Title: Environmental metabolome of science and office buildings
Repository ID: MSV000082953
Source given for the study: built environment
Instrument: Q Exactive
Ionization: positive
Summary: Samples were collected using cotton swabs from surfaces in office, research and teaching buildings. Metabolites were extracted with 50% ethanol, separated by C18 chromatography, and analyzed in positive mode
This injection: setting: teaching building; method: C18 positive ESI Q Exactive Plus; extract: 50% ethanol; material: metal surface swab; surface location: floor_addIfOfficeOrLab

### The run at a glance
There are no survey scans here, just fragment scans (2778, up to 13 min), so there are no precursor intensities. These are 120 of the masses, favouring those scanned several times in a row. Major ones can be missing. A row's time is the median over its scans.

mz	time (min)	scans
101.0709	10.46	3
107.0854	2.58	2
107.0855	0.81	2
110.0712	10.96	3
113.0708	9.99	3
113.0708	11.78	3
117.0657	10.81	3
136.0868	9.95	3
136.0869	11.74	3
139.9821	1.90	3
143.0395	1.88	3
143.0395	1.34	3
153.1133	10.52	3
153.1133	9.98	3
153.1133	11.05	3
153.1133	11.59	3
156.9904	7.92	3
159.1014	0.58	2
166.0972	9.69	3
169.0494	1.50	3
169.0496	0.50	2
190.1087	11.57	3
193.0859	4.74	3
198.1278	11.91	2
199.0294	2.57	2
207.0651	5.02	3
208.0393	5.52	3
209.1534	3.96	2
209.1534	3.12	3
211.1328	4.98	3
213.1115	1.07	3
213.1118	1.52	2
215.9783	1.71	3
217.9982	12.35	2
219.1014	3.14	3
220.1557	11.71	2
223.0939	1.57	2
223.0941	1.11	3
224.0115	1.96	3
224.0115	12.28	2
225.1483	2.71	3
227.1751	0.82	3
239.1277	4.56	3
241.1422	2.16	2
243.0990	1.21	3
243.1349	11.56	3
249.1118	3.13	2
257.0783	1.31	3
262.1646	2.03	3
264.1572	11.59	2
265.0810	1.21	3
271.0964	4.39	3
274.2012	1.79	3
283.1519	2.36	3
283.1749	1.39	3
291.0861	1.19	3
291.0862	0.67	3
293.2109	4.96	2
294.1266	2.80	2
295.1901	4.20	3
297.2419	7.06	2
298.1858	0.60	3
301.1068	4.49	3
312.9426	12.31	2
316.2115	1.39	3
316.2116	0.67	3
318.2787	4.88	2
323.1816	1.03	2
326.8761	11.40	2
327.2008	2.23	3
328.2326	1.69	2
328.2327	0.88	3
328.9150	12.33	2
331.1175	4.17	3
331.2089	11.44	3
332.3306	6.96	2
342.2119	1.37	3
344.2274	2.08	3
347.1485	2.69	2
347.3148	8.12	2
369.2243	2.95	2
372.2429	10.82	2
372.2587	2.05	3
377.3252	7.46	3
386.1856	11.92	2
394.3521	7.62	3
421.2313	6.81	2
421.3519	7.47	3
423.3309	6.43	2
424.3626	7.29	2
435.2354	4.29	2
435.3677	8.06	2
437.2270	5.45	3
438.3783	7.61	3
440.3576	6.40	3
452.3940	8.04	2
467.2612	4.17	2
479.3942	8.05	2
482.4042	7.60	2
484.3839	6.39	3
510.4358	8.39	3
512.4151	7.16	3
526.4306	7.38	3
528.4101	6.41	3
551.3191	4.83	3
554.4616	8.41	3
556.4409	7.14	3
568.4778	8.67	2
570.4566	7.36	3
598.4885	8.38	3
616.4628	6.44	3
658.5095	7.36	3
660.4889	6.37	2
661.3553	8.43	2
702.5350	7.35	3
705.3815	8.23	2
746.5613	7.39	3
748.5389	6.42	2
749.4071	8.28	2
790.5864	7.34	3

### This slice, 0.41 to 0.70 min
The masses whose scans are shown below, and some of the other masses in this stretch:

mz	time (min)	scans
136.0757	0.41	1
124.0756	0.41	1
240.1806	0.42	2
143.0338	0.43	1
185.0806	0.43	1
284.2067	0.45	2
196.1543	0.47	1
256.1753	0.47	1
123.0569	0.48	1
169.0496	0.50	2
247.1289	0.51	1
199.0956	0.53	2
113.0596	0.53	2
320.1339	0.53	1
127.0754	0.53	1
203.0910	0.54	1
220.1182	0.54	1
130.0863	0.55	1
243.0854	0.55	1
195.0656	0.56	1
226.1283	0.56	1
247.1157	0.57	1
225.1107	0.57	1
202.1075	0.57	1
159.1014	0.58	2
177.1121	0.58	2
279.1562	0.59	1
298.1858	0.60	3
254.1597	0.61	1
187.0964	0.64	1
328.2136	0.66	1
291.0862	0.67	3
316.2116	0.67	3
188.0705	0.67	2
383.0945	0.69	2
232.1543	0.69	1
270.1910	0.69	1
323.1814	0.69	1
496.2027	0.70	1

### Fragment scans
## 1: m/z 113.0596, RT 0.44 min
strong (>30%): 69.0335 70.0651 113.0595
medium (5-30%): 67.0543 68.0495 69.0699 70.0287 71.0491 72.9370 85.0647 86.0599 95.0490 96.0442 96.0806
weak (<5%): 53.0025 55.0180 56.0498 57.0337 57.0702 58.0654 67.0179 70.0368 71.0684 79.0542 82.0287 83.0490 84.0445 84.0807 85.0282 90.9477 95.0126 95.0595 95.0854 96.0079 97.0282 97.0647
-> Precursor loses H2O to 95.0490, C2H2O to 71.0491, CH2O2 to 67.0543. Low-mass fragments fit 95.0490 C6H7O+, 85.0647 C5H9O+, 71.0491 C4H7O+, 70.0287 C3H4NO+, 69.0699 C5H9+, 69.0335 C4H5O+, 68.0495 C4H6N+, 67.0543 C5H7+.

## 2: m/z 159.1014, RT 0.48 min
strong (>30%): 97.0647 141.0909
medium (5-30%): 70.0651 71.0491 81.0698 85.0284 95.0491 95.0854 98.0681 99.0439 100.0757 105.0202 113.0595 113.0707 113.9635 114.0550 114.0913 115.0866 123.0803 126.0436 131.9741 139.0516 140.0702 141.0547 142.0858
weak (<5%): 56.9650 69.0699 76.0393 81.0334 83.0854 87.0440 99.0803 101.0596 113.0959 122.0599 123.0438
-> Precursor loses H2O to 141.0909, 2 H2O to 123.0803, C2H6O to 113.0595, CH2O2 + H2O to 95.0854. Low-mass fragments fit 141.0909 C8H13O2+, 115.0866 C5H11N2O+, 114.0913 C6H12NO+, 114.0550 C5H8NO2+, 113.0707 C5H9N2O+, 113.0595 C6H9O2+, 100.0757 C5H10NO+, 99.0439 C5H7O2+, 97.0647 C6H9O+, 95.0854 C7H11+, 85.0284 C4H5O2+, 81.0698 C6H9+, 71.0491 C4H7O+.

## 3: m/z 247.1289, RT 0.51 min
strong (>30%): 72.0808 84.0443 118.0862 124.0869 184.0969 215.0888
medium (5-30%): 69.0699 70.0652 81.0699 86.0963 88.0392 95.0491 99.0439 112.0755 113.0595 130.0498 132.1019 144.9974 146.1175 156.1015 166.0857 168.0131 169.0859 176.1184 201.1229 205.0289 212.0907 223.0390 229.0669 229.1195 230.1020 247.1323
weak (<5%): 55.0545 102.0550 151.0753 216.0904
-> C10H19N2O5+; most likely C10H18N2O5 as [M+H]+. No structure assigned. Likely class: Carboxylic acids and derivatives.
Chance of each structure for C10H18N2O5 [M+H]+:
  gamma-glutamylvaline, CC(C)C(NC(=O)CCC(N)C(=O)O)C(=O)O (0.20)
  2-amino-5-[[(1S)-1-carboxybutyl]amino]-5-oxopentanoic acid, CCCC(NC(=O)CCC(N)C(=O)O)C(=O)O (0.08)
  something else (0.72)
Peak assignments:
  55.0545 = C4H7+ (C6H12N2O5 lost)
  69.0699 = C5H9+ (C5H10N2O5 lost)
  70.0652 = C4H8N+ (C6H11NO5 lost)
  72.0808 = C4H10N+ (C6H9NO5 lost)
  81.0699 = C6H9+ (C4H10N2O5 lost)
  84.0443 = C4H6NO+ (C6H13NO4 lost)
  86.0963 = C5H12N+ (C5H7NO5 lost)
  88.0392 = C3H6NO2+ (C7H13NO3 lost)
  95.0491 = C6H7O+ (C4H12N2O4 lost)
  99.0439 = C5H7O2+ (C5H12N2O3 lost)
  102.0550 = C4H8NO2+ (C6H11NO3 lost)
  112.0755 = C6H10NO+ (C4H9NO4 lost)
  113.0595 = C6H9O2+ (C4H10N2O3 lost)
  118.0862 = C5H12NO2+ (C5H7NO3 lost)
  130.0498 = C5H8NO3+ (C5H11NO2 lost)
  132.1019 = C6H14NO2+ (C4H5NO3 lost)
  146.1175 = C7H16NO2+ (C3H3NO3 lost)
  151.0753 = C9H11O2+
  156.1015 = C8H14NO2+ (C2H5NO3 lost)
  166.0857 = C9H12NO2+
  169.0859 = C9H13O3+ (CH6N2O2 lost)
  184.0969 = C9H14NO3+ (CH5NO2 lost)
  201.1229 = C9H17N2O3+ (CH2O2 lost)
  212.0907 = C10H14NO4+ (H2O + NH3 lost)
  230.1020 = C10H16NO5+ (NH3 lost)

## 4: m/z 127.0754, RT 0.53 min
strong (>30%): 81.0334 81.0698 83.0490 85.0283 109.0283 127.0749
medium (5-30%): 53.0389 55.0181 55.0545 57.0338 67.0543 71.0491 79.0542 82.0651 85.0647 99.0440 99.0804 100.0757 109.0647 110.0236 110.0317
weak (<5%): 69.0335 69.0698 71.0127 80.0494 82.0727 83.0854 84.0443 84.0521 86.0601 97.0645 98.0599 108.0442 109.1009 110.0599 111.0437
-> C7H11O2+; most likely C7H10O2 as [M+H]+. No structure assigned.
Peak assignments:
  53.0389 = C4H5+ (C3H6O2 lost)
  55.0181 = C3H3O+ (C4H8O lost)
  55.0545 = C4H7+ (C3H4O2 lost)
  57.0338 = C3H5O+ (C4H6O lost)
  67.0543 = C5H7+ (C2H4O2 lost)
  69.0335 = C4H5O+ (C3H6O lost)
  71.0491 = C4H7O+ (C3H4O lost)
  79.0542 = C6H7+ (CH4O2 lost)
  81.0334 = C5H5O+ (C2H6O lost)
  81.0698 = C6H9+ (CH2O2 lost)
  83.0490 = C5H7O+ (C2H4O lost)
  85.0283 = C4H5O2+ (C3H6 lost)
  85.0647 = C5H9O+ (C2H2O lost)
  99.0440 = C5H7O2+ (C2H4 lost)
  99.0804 = C6H11O+ (CO lost)
  109.0647 = C7H9O+ (H2O lost)
  127.0749 = precursor

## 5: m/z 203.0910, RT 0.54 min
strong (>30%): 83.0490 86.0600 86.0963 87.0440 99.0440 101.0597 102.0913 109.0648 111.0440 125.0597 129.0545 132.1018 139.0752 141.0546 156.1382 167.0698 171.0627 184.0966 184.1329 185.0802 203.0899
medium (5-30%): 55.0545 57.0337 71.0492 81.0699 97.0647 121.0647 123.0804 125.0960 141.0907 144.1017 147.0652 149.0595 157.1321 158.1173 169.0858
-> Precursor loses H2O to 185.0802, 2 H2O to 167.0698, CH2O2 + H2O to 139.0752, C6H10O4 to 57.0337. Low-mass fragments fit 147.0652 C6H11O4+, 141.0907 C8H13O2+, 141.0546 C7H9O3+, 129.0545 C6H9O3+, 125.0960 C8H13O+, 125.0597 C7H9O2+, 123.0804 C8H11O+, 111.0440 C6H7O2+, 109.0648 C7H9O+, 101.0597 C5H9O2+, 99.0440 C5H7O2+, 97.0647 C6H9O+, 87.0440 C4H7O2+, 86.0600 C4H8NO+, 83.0490 C5H7O+, 81.0699 C6H9+, 71.0492 C4H7O+, 57.0337 C3H5O+, 55.0545 C4H7+.

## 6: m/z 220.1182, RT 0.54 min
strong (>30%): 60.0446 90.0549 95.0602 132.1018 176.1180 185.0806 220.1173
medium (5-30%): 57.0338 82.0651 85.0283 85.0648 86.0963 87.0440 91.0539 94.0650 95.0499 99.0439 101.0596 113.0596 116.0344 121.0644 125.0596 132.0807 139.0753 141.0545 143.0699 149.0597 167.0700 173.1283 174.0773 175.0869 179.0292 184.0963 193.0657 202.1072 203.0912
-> Composition C9H18NO5+; not identified further.
Peak assignments:
  57.0338 = C3H5O+ (C6H13NO4 lost)
  60.0446 = C2H6NO+ (C7H12O4 lost)
  82.0651 = C5H8N+ (C4H10O5 lost)
  85.0283 = C4H5O2+ (C5H13NO3 lost)
  85.0648 = C5H9O+ (C4H9NO4 lost)
  86.0963 = C5H12N+ (C4H6O5 lost)
  87.0440 = C4H7O2+ (C5H11NO3 lost)
  90.0549 = C3H8NO2+ (C6H10O3 lost)
  91.0539 = C7H7+
  94.0650 = C6H8N+
  95.0499 = C6H7O+
  99.0439 = C5H7O2+ (C4H11NO3 lost)
  101.0596 = C5H9O2+ (C4H9NO3 lost)
  113.0596 = C6H9O2+ (C3H9NO3 lost)
  116.0344 = C4H6NO3+ (C5H12O2 lost)
  121.0644 = C8H9O+
  125.0596 = C7H9O2+
  132.1018 = C6H14NO2+ (C3H4O3 lost)
  139.0753 = C8H11O2+
  141.0545 = C7H9O3+
  143.0699 = C7H11O3+ (C2H7NO2 lost)
  149.0597 = C9H9O2+
  167.0700 = C9H11O3+ (2 H2O + NH3 lost)
  184.0963 = C9H14NO3+ (2 H2O lost)
  185.0806 = C9H13O4+ (H2O + NH3 lost)
  202.1072 = C9H16NO4+ (H2O lost)
  203.0912 = C9H15O5+ (NH3 lost)
  220.1173 = precursor

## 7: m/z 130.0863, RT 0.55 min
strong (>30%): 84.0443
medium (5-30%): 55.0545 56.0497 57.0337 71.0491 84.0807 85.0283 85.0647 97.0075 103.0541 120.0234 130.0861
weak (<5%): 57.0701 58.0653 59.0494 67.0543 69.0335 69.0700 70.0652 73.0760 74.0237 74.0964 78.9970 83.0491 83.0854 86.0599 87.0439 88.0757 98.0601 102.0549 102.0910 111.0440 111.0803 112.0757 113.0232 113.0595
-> Composition C6H12NO2+; not identified further.
Peak assignments:
  55.0545 = C4H7+ (C2H5NO2 lost)
  56.0497 = C3H6N+ (C3H6O2 lost)
  57.0337 = C3H5O+ (C3H7NO lost)
  70.0652 = C4H8N+ (C2H4O2 lost)
  71.0491 = C4H7O+ (C2H5NO lost)
  83.0491 = C5H7O+ (CH5NO lost)
  84.0443 = C4H6NO+ (C2H6O lost)
  84.0807 = C5H10N+ (CH2O2 lost)
  85.0283 = C4H5O2+ (C2H7N lost)
  85.0647 = C5H9O+ (CH3NO lost)
  87.0439 = C4H7O2+ (C2H5N lost)
  130.0861 = precursor

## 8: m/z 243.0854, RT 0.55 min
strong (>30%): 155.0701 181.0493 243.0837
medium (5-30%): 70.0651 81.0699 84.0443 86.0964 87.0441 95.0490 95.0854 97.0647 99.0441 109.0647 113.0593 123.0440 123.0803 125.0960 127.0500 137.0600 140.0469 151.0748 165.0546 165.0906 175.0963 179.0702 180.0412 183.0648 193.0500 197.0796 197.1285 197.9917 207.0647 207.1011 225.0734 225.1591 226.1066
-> Precursor loses 2 H2O to 207.0647, CH2O2 to 197.0796, C2H4O2 to 183.0648, CH2O2 + H2O to 179.0702. Low-mass fragments fit 155.0701 C8H11O3+, 137.0600 C8H9O2+, 127.0500 C5H7N2O2+, 125.0960 C8H13O+, 123.0803 C8H11O+, 123.0440 C7H7O2+, 113.0593 C6H9O2+, 109.0647 C7H9O+, 99.0441 C5H7O2+, 97.0647 C6H9O+, 95.0854 C7H11+, 95.0490 C6H7O+, 87.0441 C4H7O2+, 84.0443 C4H6NO+, 81.0699 C6H9+, 70.0651 C4H8N+. Often a marker: 84.0443 (glutamate or glutamine fragment), 70.0651 (proline immonium); isomers are possible.

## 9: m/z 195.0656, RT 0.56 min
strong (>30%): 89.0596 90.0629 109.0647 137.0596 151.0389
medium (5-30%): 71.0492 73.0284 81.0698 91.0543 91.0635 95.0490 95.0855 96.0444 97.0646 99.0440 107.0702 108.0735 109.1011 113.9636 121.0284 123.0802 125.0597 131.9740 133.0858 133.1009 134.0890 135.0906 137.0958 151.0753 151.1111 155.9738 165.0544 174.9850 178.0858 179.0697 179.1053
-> Ion formula probably C10H11O4+.

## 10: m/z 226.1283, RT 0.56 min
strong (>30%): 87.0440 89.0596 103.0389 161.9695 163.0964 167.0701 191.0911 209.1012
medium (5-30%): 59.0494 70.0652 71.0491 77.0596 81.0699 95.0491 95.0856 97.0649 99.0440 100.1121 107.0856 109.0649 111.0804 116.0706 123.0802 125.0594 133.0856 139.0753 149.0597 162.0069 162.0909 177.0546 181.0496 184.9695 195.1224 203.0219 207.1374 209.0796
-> Composition C8H20NO6+; not identified further.
Peak assignments:
  59.0494 = C3H7O+ (C5H13NO5 lost)
  71.0491 = C4H7O+
  77.0596 = C3H9O2+ (C5H11NO4 lost)
  81.0699 = C6H9+
  87.0440 = C4H7O2+
  89.0596 = C4H9O2+ (C4H11NO4 lost)
  95.0491 = C6H7O+
  95.0856 = C7H11+
  97.0649 = C6H9O+
  99.0440 = C5H7O2+
  103.0389 = C4H7O3+
  109.0649 = C7H9O+
  111.0804 = C7H11O+
  125.0594 = C7H9O2+
  133.0856 = C6H13O3+ (C2H7NO3 lost)
  163.0964 = C7H15O4+ (CH5NO2 lost)
  191.0911 = C8H15O5+ (H2O + NH3 lost)
  209.1012 = C8H17O6+ (NH3 lost)

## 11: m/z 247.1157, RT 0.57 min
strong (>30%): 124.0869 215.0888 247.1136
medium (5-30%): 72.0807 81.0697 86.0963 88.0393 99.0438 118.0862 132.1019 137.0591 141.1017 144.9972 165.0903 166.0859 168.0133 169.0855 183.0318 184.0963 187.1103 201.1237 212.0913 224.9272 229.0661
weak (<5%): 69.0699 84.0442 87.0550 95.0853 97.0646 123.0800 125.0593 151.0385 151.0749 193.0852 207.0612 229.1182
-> Precursor loses CH4O to 215.0888. Low-mass fragments fit 124.0869 C6H10N3+, 118.0862 C5H12NO2+, 99.0438 C5H7O2+, 88.0393 C3H6NO2+, 86.0963 C5H12N+, 81.0697 C6H9+, 72.0807 C4H10N+. Often a marker: 86.0963 (leucine or isoleucine immonium); isomers are possible.

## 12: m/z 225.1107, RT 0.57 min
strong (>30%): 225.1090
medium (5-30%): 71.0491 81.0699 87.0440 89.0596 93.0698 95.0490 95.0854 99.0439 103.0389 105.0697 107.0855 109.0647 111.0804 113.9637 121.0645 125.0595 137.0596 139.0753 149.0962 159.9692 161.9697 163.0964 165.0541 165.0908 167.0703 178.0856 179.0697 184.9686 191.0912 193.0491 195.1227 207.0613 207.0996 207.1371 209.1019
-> C10H18NaO4+; most likely C10H18O4 as [M+Na]+. No structure assigned.
Peak assignments:
  71.0491 = C4H7O+ (C6H11NaO3 lost)
  81.0699 = C6H9+ (C4H9NaO4 lost)
  87.0440 = C4H7O2+ (C6H11NaO2 lost)
  89.0596 = C4H9O2+ (C6H9NaO2 lost)
  93.0698 = C7H9+
  95.0490 = C6H7O+
  95.0854 = C7H11+ (C3H7NaO4 lost)
  99.0439 = C5H7O2+ (C5H11NaO2 lost)
  103.0389 = C4H7O3+ (C6H11NaO lost)
  105.0697 = C8H9+
  107.0855 = C8H11+
  109.0647 = C7H9O+
  111.0804 = C7H11O+ (C3H7NaO3 lost)
  121.0645 = C8H9O+
  125.0595 = C7H9O2+
  137.0596 = C8H9O2+
  139.0753 = C8H11O2+
  149.0962 = C10H13O+
  163.0964 = C7H15O4+ (C3H3Na lost)
  165.0908 = C10H13O2+
  207.0996 = C10H16NaO3+ (H2O lost)
  225.1090 = precursor

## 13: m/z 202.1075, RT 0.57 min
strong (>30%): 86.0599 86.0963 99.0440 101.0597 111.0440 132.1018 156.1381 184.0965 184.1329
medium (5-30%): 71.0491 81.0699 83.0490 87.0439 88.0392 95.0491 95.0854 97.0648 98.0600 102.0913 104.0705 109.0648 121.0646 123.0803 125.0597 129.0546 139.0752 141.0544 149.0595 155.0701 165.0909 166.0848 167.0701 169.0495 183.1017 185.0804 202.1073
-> Likely 4-(4-oxopentanoylamino)butanoic acid, CC(=O)CCC(=O)NCCCC(=O)O (C9H15NO4, [M+H]+).
Chance of each structure for C9H15NO4 [M+H]+:
  4-(4-oxopentanoylamino)butanoic acid, CC(=O)CCC(=O)NCCCC(=O)O (0.72)
  something else (0.28)
Peak assignments:
  71.0491 = C4H7O+ (*CCC(C)=O)
  81.0699 = C6H9+ (C3H7NO4 lost)
  83.0490 = C5H7O+ (C4H9NO3 lost)
  86.0599 = C4H8NO+ (C5H8O3 lost)
  86.0963 = C5H12N+ (C4H4O4 lost)
  87.0439 = C4H7O2+ (*CCCC(=O)O)
  88.0392 = C3H6NO2+ (C6H10O2 lost)
  95.0491 = C6H7O+ (C3H9NO3 lost)
  95.0854 = C7H11+ (C2H5NO4 lost)
  97.0648 = C6H9O+ (C3H7NO3 lost)
  98.0600 = C5H8NO+ (C4H8O3 lost)
  99.0440 = C5H7O2+ (*C(=O)CCC(C)=O)
  101.0597 = C5H9O2+ (*C(=O)CCC(C)=O)
  102.0913 = C5H12NO+ (C4H4O3 lost)
  104.0705 = C4H10NO2+ (*NCCCC(=O)O)
  109.0648 = C7H9O+ (C2H7NO3 lost)
  111.0440 = C6H7O2+ (C3H9NO2 lost)
  121.0646 = C8H9O+
  123.0803 = C8H11O+ (CH5NO3 lost)
  125.0597 = C7H9O2+ (C2H7NO2 lost)
  129.0546 = C6H9O3+ (C3H7NO lost)
  132.1018 = C6H14NO2+ (C3H2O2 lost)
  139.0752 = C8H11O2+ (CH5NO2 lost)
  141.0544 = C7H9O3+ (C2H7NO lost)
  149.0595 = C9H9O2+ (2 H2O + NH3 lost)
  155.0701 = C8H11O3+ (CH5NO lost)
  167.0701 = C9H11O3+ (H2O + NH3 lost)
  184.0965 = C9H14NO3+ (H2O lost)
  185.0804 = C9H13O4+ (NH3 lost)
  202.1073 = precursor

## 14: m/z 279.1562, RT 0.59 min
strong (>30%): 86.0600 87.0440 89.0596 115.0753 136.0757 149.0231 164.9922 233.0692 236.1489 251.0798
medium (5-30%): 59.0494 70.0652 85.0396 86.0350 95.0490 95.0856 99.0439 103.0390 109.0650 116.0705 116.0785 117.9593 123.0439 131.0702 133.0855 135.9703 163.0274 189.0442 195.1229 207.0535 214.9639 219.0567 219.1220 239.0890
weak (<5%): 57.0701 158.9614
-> Low-mass fragments fit 133.0855 C6H13O3+, 131.0702 C6H11O3+, 116.0705 C5H10NO2+, 115.0753 C6H11O2+, 109.0650 C7H9O+, 103.0390 C4H7O3+, 99.0439 C5H7O2+, 95.0856 C7H11+, 95.0490 C6H7O+, 89.0596 C4H9O2+, 87.0440 C4H7O2+, 86.0600 C4H8NO+, 85.0396 C3H5N2O+, 70.0652 C4H8N+, 59.0494 C3H7O+. Often a marker: 89.0596 (polyethylene glycol unit); isomers are possible.

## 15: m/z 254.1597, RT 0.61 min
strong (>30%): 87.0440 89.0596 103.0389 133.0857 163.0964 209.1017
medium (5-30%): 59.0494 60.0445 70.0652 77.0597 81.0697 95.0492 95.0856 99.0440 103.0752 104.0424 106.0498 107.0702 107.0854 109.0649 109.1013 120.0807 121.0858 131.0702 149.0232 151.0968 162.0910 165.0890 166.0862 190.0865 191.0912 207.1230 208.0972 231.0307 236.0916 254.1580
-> C10H24NO6+; most likely C10H20O6 as [M+NH4]+. No structure assigned.
Peak assignments:
  59.0494 = C3H7O+ (C7H17NO5 lost)
  77.0597 = C3H9O2+ (C7H15NO4 lost)
  81.0697 = C6H9+
  87.0440 = C4H7O2+
  89.0596 = C4H9O2+ (C6H15NO4 lost)
  95.0492 = C6H7O+
  95.0856 = C7H11+
  99.0440 = C5H7O2+
  103.0389 = C4H7O3+
  103.0752 = C5H11O2+ (C5H13NO4 lost)
  107.0702 = C4H11O3+ (C6H13NO3 lost)
  107.0854 = C8H11+
  109.0649 = C7H9O+
  109.1013 = C8H13+
  121.0858 = C5H13O3+ (C5H11NO3 lost)
  131.0702 = C6H11O3+
  133.0857 = C6H13O3+ (C4H11NO3 lost)
  151.0968 = C6H15O4+ (C4H9NO2 lost)
  163.0964 = C7H15O4+ (C3H9NO2 lost)
  166.0862 = C9H12NO2+
  191.0912 = C8H15O5+
  207.1230 = C9H19O5+ (CH5NO lost)
  209.1017 = C8H17O6+ (C2H7N lost)
  254.1580 = precursor

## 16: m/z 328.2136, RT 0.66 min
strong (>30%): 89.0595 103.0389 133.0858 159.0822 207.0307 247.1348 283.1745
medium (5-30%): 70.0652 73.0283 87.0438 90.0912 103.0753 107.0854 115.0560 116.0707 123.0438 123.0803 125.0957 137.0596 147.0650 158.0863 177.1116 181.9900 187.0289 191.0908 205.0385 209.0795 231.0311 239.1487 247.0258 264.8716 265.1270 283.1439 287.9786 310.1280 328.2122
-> Low-mass fragments fit 147.0650 C6H11O4+, 133.0858 C6H13O3+, 125.0957 C8H13O+, 123.0803 C8H11O+, 123.0438 C7H7O2+, 116.0707 C5H10NO2+, 107.0854 C8H11+, 103.0753 C5H11O2+, 103.0389 C4H7O3+, 90.0912 C4H12NO+, 89.0595 C4H9O2+, 87.0438 C4H7O2+, 73.0283 C3H5O2+, 70.0652 C4H8N+. Often a marker: 133.0858 (polyethylene glycol unit), 89.0595 (polyethylene glycol unit); isomers are possible.

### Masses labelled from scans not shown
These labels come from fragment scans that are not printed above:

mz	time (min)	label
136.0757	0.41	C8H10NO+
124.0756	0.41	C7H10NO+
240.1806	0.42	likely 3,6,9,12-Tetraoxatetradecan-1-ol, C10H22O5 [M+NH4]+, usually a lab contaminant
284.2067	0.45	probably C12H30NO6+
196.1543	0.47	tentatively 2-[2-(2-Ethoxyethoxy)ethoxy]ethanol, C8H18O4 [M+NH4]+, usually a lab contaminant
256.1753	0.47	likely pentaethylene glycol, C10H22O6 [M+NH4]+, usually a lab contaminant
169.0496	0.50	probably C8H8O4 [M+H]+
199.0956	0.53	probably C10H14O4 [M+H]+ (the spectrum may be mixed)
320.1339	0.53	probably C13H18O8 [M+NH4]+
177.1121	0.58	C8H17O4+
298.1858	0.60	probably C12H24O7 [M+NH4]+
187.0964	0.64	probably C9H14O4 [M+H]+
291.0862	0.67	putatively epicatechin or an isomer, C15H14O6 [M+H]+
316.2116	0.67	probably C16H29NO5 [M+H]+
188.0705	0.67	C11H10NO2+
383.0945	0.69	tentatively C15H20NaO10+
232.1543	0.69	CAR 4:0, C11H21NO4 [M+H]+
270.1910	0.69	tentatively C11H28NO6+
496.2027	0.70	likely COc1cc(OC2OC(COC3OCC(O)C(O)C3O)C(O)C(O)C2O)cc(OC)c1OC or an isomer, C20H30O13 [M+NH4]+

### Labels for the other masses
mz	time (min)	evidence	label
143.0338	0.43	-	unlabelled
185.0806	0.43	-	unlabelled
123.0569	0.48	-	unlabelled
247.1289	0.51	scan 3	probably C10H18N2O5 [M+H]+
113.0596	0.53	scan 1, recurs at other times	unlabelled (perhaps background, or a peak's tail)
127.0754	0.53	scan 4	probably C7H10O2 [M+H]+
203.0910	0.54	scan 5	unlabelled
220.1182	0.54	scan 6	C9H18NO5+
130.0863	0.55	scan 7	C6H12NO2+
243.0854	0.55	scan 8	unlabelled
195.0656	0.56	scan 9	tentatively C10H11O4+
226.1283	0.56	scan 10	C8H20NO6+
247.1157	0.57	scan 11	unlabelled
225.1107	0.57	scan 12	probably C10H18O4 [M+Na]+
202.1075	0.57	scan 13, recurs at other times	likely 4-(4-oxopentanoylamino)butanoic acid, C9H15NO4 [M+H]+ (perhaps background, or a peak's tail)
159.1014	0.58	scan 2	unlabelled
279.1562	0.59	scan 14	unlabelled
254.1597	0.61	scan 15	probably C10H20O6 [M+NH4]+
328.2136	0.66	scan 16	unlabelled
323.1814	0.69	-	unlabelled